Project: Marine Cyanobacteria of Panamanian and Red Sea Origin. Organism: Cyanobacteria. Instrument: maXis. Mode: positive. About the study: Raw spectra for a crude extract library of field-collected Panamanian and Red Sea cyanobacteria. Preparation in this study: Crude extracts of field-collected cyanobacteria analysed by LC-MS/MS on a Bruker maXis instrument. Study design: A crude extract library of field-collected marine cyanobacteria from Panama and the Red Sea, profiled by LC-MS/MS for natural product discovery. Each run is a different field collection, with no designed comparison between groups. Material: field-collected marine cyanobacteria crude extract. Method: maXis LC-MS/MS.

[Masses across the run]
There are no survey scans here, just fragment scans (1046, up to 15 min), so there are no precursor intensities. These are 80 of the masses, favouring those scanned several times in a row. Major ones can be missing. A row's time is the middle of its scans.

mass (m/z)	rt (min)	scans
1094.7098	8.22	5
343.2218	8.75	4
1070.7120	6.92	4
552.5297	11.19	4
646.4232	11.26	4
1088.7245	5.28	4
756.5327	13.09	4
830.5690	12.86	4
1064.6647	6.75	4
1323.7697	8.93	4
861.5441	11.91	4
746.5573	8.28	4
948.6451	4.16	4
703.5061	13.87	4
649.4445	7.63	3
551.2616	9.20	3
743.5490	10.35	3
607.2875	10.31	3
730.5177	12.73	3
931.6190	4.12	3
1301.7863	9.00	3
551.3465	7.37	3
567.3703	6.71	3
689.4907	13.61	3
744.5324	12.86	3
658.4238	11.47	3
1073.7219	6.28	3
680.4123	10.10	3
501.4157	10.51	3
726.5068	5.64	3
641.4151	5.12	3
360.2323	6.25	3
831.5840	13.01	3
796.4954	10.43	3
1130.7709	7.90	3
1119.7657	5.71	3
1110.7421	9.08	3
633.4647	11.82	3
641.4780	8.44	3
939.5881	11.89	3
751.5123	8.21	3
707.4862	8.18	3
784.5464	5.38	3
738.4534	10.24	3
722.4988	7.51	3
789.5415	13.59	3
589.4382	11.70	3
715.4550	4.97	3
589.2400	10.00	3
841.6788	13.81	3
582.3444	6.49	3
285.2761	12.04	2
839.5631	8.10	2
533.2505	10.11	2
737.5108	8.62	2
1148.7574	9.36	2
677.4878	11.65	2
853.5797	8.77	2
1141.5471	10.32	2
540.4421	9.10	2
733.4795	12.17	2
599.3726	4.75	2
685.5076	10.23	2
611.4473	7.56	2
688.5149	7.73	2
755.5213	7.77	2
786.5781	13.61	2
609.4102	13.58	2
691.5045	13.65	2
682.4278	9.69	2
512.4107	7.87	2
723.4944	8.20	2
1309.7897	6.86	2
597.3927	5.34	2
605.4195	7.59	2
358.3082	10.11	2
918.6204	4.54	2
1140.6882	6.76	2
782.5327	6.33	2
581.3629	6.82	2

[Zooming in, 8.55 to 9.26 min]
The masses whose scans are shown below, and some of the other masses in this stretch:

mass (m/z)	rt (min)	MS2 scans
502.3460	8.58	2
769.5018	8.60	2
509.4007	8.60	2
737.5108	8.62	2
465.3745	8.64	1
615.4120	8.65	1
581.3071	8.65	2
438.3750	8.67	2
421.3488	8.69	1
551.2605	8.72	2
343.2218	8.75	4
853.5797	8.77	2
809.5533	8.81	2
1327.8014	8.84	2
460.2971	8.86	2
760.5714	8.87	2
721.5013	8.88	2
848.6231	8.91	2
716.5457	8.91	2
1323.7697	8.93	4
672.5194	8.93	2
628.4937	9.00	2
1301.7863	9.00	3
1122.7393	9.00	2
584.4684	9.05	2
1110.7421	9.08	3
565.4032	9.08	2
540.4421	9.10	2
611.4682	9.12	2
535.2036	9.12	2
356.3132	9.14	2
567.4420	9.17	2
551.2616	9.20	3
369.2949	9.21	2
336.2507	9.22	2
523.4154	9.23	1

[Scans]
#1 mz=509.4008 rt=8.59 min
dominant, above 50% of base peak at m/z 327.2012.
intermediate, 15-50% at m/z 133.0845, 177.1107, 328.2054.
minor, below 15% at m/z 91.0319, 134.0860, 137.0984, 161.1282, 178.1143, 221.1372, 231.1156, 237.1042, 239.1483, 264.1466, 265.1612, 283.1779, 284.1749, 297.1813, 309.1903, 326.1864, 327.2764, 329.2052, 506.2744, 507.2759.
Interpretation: Likely formula C27H56O8 ([M+H]+, ion C27H57O8+).
Peak assignments: 327.2012 C14H31O8+ (C13H26 lost) | 283.1779 C12H27O7+ | 239.1483 C10H23O6+
Possible structures for C27H56O8 [M+H]+ (probability): CCCCC(CCCC)(CCCC)OCCOCCOCCOCCOCCOCCOCCO: 0.10 | CCCCCCCCCCCC(C)OCCOCCOCCOCCOCCOCCOCCO (in silico): 0.08 | CCCCCCCC(CCCCC)OCCOCCOCCOCCOCCOCCOCCO: 0.06 | not listed: 0.76

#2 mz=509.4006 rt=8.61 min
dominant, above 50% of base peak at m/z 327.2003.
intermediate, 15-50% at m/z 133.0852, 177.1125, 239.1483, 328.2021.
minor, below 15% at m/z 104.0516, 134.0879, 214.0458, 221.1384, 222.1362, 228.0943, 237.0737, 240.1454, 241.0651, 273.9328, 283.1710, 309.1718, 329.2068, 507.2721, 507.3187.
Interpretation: Likely formula C27H56O8 ([M+H]+, ion C27H57O8+).
Peak assignments: 327.2003 C14H31O8+ (C13H26 lost) | 239.1483 C10H23O6+
Possible structures for C27H56O8 [M+H]+ (probability): CCCCC(CCCC)(CCCC)OCCOCCOCCOCCOCCOCCOCCO: 0.10 | CCCCCCCCCCCC(C)OCCOCCOCCOCCOCCOCCOCCO (in silico): 0.08 | CCCCCCCC(CCCCC)OCCOCCOCCOCCOCCOCCOCCO: 0.06 | not listed: 0.76

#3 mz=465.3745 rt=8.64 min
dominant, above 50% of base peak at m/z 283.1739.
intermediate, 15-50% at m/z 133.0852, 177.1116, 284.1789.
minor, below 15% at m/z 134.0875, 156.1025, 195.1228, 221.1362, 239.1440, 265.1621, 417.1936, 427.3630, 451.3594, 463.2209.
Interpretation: Likely formula C25H52O7 ([M+H]+, ion C25H53O7+). Class: Organooxygen compounds.
Peak assignments: 283.1739 C12H27O7+ (C13H26 lost) | 265.1621 C12H25O6+ | 195.1228 C8H19O5+
Possible structures for C25H52O7 [M+H]+ (probability): CCCCCCCCCCCCCOCCOCCOCCOCCOCCOCCO: 0.08 | CCCCCCCCC(CCCC)OCCOCCOCCOCCOCCOCCO: 0.04 | CCCCCCCC(CCCCC)OCCOCCOCCOCCOCCOCCO: 0.04 | CCCCCCCCCCCC(C)OCCOCCOCCOCCOCCOCCO (in silico): 0.03 | not listed: 0.81

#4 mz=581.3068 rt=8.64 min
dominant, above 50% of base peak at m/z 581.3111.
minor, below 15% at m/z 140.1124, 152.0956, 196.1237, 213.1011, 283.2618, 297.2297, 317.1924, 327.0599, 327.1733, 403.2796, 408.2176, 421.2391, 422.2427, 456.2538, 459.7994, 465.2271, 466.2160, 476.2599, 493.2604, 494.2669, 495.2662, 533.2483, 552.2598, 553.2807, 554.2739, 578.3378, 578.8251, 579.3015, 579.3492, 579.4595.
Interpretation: Best ion formula, uncertain: C35H41N4O4+. A better scan would help confirm this.
Peak assignments: 581.3111 precursor | 553.2807 C33H37N4O4+ (C2H4 lost) | 495.2662 C32H35N2O3+ (C3H6N2O lost) | 494.2669 C33H36NO3+ (C2H5N3O lost) | 493.2604 C31H33N4O2+ (C4H8O2 lost) | 465.2271 C29H29N4O2+ (C6H12O2 lost) | 456.2538 C30H34NO3+ (C5H7N3O lost) | 422.2427 C25H32N3O3+ (C10H9NO lost) | 408.2176 C25H30NO4+ (C10H11N3 lost) | 317.1924 C23H25O+ | 213.1011 C13H13N2O+

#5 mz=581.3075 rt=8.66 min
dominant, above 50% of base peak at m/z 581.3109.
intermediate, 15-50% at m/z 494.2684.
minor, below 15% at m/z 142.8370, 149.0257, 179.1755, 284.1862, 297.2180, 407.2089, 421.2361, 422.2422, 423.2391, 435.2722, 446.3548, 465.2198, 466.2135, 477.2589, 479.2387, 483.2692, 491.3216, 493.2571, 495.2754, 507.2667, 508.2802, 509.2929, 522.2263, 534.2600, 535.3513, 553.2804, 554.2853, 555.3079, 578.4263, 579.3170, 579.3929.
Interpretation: Best ion formula, uncertain: C35H41N4O4+. A better scan would help confirm this.
Peak assignments: 581.3109 precursor | 553.2804 C33H37N4O4+ (C2H4 lost) | 509.2929 C32H37N4O2+ (C3H4O2 lost) | 508.2802 C34H38NO3+ (CH3N3O lost) | 507.2667 C33H35N2O3+ (C2H6N2O lost) | 495.2754 C31H35N4O2+ (C4H6O2 lost) | 494.2684 C33H36NO3+ (C2H5N3O lost) | 493.2571 C31H33N4O2+ (C4H8O2 lost) | 491.3216 C33H39N4+ (C2H2O4 lost) | 483.2692 C31H35N2O3+ (C4H6N2O lost) | 477.2589 C32H33N2O2+ (C3H8N2O2 lost) | 465.2198 C30H29N2O3+ (C5H12N2O lost) | 284.1862 C15H26NO4+

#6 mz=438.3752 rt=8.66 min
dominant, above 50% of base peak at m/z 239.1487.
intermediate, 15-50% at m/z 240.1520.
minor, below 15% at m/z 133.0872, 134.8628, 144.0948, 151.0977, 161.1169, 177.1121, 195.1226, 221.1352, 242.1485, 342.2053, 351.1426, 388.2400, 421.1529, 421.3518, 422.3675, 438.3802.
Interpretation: Likely formula C23H48O6 ([M+NH4]+, ion C23H52NO6+). Class: Organooxygen compounds.
Peak assignments: 438.3802 precursor | 421.3518 C23H49O6+ (NH3 lost) | 239.1487 C10H23O6+ (C13H29N lost)
Possible structures for C23H48O6 [M+NH4]+ (probability): 2-[2-[2-[2-(2-tridecoxyethoxy)ethoxy]ethoxy]ethoxy]ethanol, CCCCCCCCCCCCCOCCOCCOCCOCCOCCO: 0.16 | CCCCCCCCCCCC(C)OCCOCCOCCOCCOCCO (in silico): 0.12 | not listed: 0.72

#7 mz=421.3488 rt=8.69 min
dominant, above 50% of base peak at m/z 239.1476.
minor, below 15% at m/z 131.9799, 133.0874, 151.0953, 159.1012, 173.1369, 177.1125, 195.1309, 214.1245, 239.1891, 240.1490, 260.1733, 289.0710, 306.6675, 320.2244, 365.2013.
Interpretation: Elutes with scan 6, and together they fit one molecule, C23H48O6, as [M+NH4]+ there and [M+H]+ here. So this ion is probably C23H49O6+.
Peak assignments: 239.1476 C10H23O6+ (C13H26 lost) | 159.1012 C8H15O3+ | 151.0953 C6H15O4+

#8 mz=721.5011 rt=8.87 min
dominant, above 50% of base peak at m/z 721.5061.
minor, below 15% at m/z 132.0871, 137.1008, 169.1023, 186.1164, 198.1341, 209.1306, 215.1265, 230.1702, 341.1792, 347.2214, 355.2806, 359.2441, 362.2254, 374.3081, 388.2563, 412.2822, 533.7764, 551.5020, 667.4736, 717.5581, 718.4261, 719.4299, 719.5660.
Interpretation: Best ion formula, uncertain: C38H74O10P+.
Peak assignments: 721.5061 precursor | 667.4736 C38H68O7P+ (3 H2O lost) | 359.2441 C19H35O6+ | 355.2806 C21H39O4+ | 347.2214 C21H31O4+ | 215.1265 C11H19O4+ | 169.1023 C13H13+

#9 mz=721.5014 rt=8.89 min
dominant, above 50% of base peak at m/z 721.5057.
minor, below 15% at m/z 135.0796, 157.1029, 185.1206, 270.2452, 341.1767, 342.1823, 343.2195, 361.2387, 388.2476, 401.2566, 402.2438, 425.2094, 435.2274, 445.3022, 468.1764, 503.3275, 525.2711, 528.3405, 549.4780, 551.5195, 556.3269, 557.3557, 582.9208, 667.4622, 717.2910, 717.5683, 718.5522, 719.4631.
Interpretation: Best ion formula, uncertain: C38H74O10P+. A better scan would help confirm this.

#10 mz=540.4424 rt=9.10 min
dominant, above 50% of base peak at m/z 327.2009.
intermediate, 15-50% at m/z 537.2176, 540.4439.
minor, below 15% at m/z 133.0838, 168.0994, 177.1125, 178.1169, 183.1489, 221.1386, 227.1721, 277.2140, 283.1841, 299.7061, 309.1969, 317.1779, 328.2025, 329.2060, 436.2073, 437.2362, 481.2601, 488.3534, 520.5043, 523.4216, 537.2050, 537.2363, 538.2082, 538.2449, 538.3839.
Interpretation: Best ion formula, uncertain: C35H58NO3+. Some main peaks are unassigned, so the spectrum may be mixed.

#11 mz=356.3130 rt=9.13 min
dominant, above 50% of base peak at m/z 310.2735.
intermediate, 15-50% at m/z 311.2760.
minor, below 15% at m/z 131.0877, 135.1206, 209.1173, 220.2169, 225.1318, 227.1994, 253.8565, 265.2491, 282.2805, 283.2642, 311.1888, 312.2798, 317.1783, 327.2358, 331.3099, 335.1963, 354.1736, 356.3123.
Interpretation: Likely formula C21H41NO3 ([M+H]+, ion C21H42NO3+).
Peak assignments: 356.3123 precursor | 310.2735 C19H36NO2+ (C2H6O lost) | 283.2642 C18H35O2+ (C3H7NO lost) | 282.2805 C18H36NO+ (C3H6O2 lost) | 227.1994 C14H27O2+ (C7H15NO lost)

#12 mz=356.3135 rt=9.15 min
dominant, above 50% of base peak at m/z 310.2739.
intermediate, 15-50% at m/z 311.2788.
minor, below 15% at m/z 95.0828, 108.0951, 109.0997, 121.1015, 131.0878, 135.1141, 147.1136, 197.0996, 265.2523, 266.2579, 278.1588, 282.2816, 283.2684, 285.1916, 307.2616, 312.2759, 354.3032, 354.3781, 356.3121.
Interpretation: Likely formula C21H41NO3 ([M+H]+, ion C21H42NO3+).
Peak assignments: 356.3121 precursor | 310.2739 C19H36NO2+ (C2H6O lost) | 307.2616 C20H35O2+ | 282.2816 C18H36NO+ (C3H6O2 lost) | 121.1015 C9H13+ | 109.0997 C8H13+

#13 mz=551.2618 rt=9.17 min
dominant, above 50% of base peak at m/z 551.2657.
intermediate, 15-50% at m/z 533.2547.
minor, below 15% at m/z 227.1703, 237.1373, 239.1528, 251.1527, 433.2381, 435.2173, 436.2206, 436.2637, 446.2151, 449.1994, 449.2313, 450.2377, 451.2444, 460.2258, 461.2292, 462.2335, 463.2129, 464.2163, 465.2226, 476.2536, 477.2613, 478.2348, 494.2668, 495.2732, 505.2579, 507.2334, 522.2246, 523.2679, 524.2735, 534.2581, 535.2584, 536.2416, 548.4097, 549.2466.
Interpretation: Best ion formula, uncertain: C33H35N4O4+.
Peak assignments: 551.2657 precursor | 533.2547 C33H33N4O3+ (H2O lost) | 523.2679 C32H35N4O3+ (CO lost) | 505.2579 C32H33N4O2+ (CH2O2 lost) | 495.2732 C31H35N4O2+ (C2O2 lost) | 478.2348 C32H32NO3+ (CH3N3O lost) | 477.2613 C31H33N4O+ (C2H2O3 lost) | 463.2129 C29H27N4O2+ (C4H8O2 lost) | 461.2292 C30H29N4O+ (C3H6O3 lost) | 451.2444 C29H31N4O+ (C4H4O3 lost) | 449.2313 C29H29N4O+ (C4H6O3 lost) | 449.1994 C28H25N4O2+ (C5H10O2 lost) | 446.2151 C31H28NO2+ (C2H7N3O2 lost) | 436.2637 C31H34NO+ (C2HN3O3 lost) | 436.2206 C25H30N3O4+ (C8H5N lost) | 435.2173 C28H27N4O+ (C5H8O3 lost)

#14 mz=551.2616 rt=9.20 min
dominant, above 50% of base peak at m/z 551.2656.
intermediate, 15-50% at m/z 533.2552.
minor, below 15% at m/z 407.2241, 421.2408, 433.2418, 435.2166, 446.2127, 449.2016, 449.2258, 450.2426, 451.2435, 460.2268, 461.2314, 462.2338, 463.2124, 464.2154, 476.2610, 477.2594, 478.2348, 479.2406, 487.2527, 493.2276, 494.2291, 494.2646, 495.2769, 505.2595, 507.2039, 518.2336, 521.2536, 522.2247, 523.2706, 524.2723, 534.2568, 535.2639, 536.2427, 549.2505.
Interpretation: Best ion formula, uncertain: C33H35N4O4+.
Peak assignments: 551.2656 precursor | 533.2552 C33H33N4O3+ (H2O lost) | 523.2706 C32H35N4O3+ (CO lost) | 521.2536 C32H33N4O3+ (CH2O lost) | 507.2039 C30H27N4O4+ (C3H8 lost) | 505.2595 C32H33N4O2+ (CH2O2 lost) | 495.2769 C31H35N4O2+ (C2O2 lost) | 494.2291 C32H32NO4+ (CH3N3 lost) | 493.2276 C30H29N4O3+ (C3H6O lost) | 487.2527 C32H31N4O+ (CH2O2 + H2O lost) | 479.2406 C30H31N4O2+ (C3H4O2 lost) | 478.2348 C32H32NO3+ (CH3N3O lost) | 463.2124 C29H27N4O2+ (C4H8O2 lost) | 461.2314 C30H29N4O+ (C3H6O3 lost) | 451.2435 C30H31N2O2+ (C3H4N2O2 lost) | 449.2258 C30H29N2O2+ (C3H6N2O2 lost) | 449.2016 C28H25N4O2+ (C5H10O2 lost) | 435.2166 C28H27N4O+ (C5H8O3 lost)

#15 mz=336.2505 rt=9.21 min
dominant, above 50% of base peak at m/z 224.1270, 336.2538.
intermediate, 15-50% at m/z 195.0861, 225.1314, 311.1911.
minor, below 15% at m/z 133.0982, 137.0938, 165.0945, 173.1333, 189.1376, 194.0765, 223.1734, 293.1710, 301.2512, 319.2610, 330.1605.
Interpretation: Best ion formula, uncertain: C20H34NO3+.

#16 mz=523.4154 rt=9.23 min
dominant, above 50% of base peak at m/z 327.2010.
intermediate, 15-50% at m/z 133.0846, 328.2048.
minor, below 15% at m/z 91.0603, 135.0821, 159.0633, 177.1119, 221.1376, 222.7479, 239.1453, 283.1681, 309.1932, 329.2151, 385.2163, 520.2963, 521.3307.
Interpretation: Likely formula C28H58O8 ([M+H]+, ion C28H59O8+). Class: Organooxygen compounds.
Peak assignments: 327.2010 C14H31O8+ (C14H28 lost) | 309.1932 C14H29O7+ | 135.0821 C9H11O+

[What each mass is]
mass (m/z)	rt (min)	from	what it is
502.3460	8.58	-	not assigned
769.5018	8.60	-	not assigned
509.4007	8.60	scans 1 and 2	probably C27H56O8 [M+H]+
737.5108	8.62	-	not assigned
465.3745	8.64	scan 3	probably C25H52O7 [M+H]+
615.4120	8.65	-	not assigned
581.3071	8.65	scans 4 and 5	tentatively C35H41N4O4+
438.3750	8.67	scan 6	probably C23H48O6 [M+NH4]+, in a PEG-type series, so probably a contaminant
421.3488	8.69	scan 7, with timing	probably [M+H]+ of the molecule that gives 438.3750 (C23H48O6), in a PEG-type series, so probably a contaminant
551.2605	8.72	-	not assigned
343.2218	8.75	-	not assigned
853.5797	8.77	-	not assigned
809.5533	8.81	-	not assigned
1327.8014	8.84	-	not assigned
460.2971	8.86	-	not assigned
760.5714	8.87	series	likely a PEG-type polymer or detergent, in a series with steps of C2H4O
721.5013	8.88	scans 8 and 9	tentatively C38H74O10P+
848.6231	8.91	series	likely a PEG-type polymer or detergent, in a series with steps of C2H4O
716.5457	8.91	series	likely a PEG-type polymer or detergent, in a series with steps of C2H4O
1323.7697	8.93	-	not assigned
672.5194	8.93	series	likely a PEG-type polymer or detergent, in a series with steps of C2H4O
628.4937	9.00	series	likely a PEG-type polymer or detergent, in a series with steps of C2H4O
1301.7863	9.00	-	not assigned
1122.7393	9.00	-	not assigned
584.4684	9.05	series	likely a PEG-type polymer or detergent, in a series with steps of C2H4O
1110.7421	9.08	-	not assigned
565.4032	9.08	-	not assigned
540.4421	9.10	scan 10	tentatively C35H58NO3+ (the spectrum may be mixed), in a PEG-type series, so probably a contaminant
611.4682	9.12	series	likely a PEG-type polymer or detergent, in a series with steps of C2H4O
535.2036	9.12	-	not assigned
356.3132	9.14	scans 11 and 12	probably C21H41NO3 [M+H]+
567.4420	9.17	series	likely a PEG-type polymer or detergent, in a series with steps of C2H4O
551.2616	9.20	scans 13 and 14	tentatively C33H35N4O4+
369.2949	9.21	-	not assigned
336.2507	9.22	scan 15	tentatively C20H34NO3+
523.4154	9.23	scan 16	probably C28H58O8 [M+H]+, in a PEG-type series, so probably a contaminant

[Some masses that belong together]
- At 8.67 min, 2 masses probably come from one molecule, C23H48O6, in a PEG-type series, so probably a contaminant: 438.3750 [M+NH4]+ and 421.3488 [M+H]+.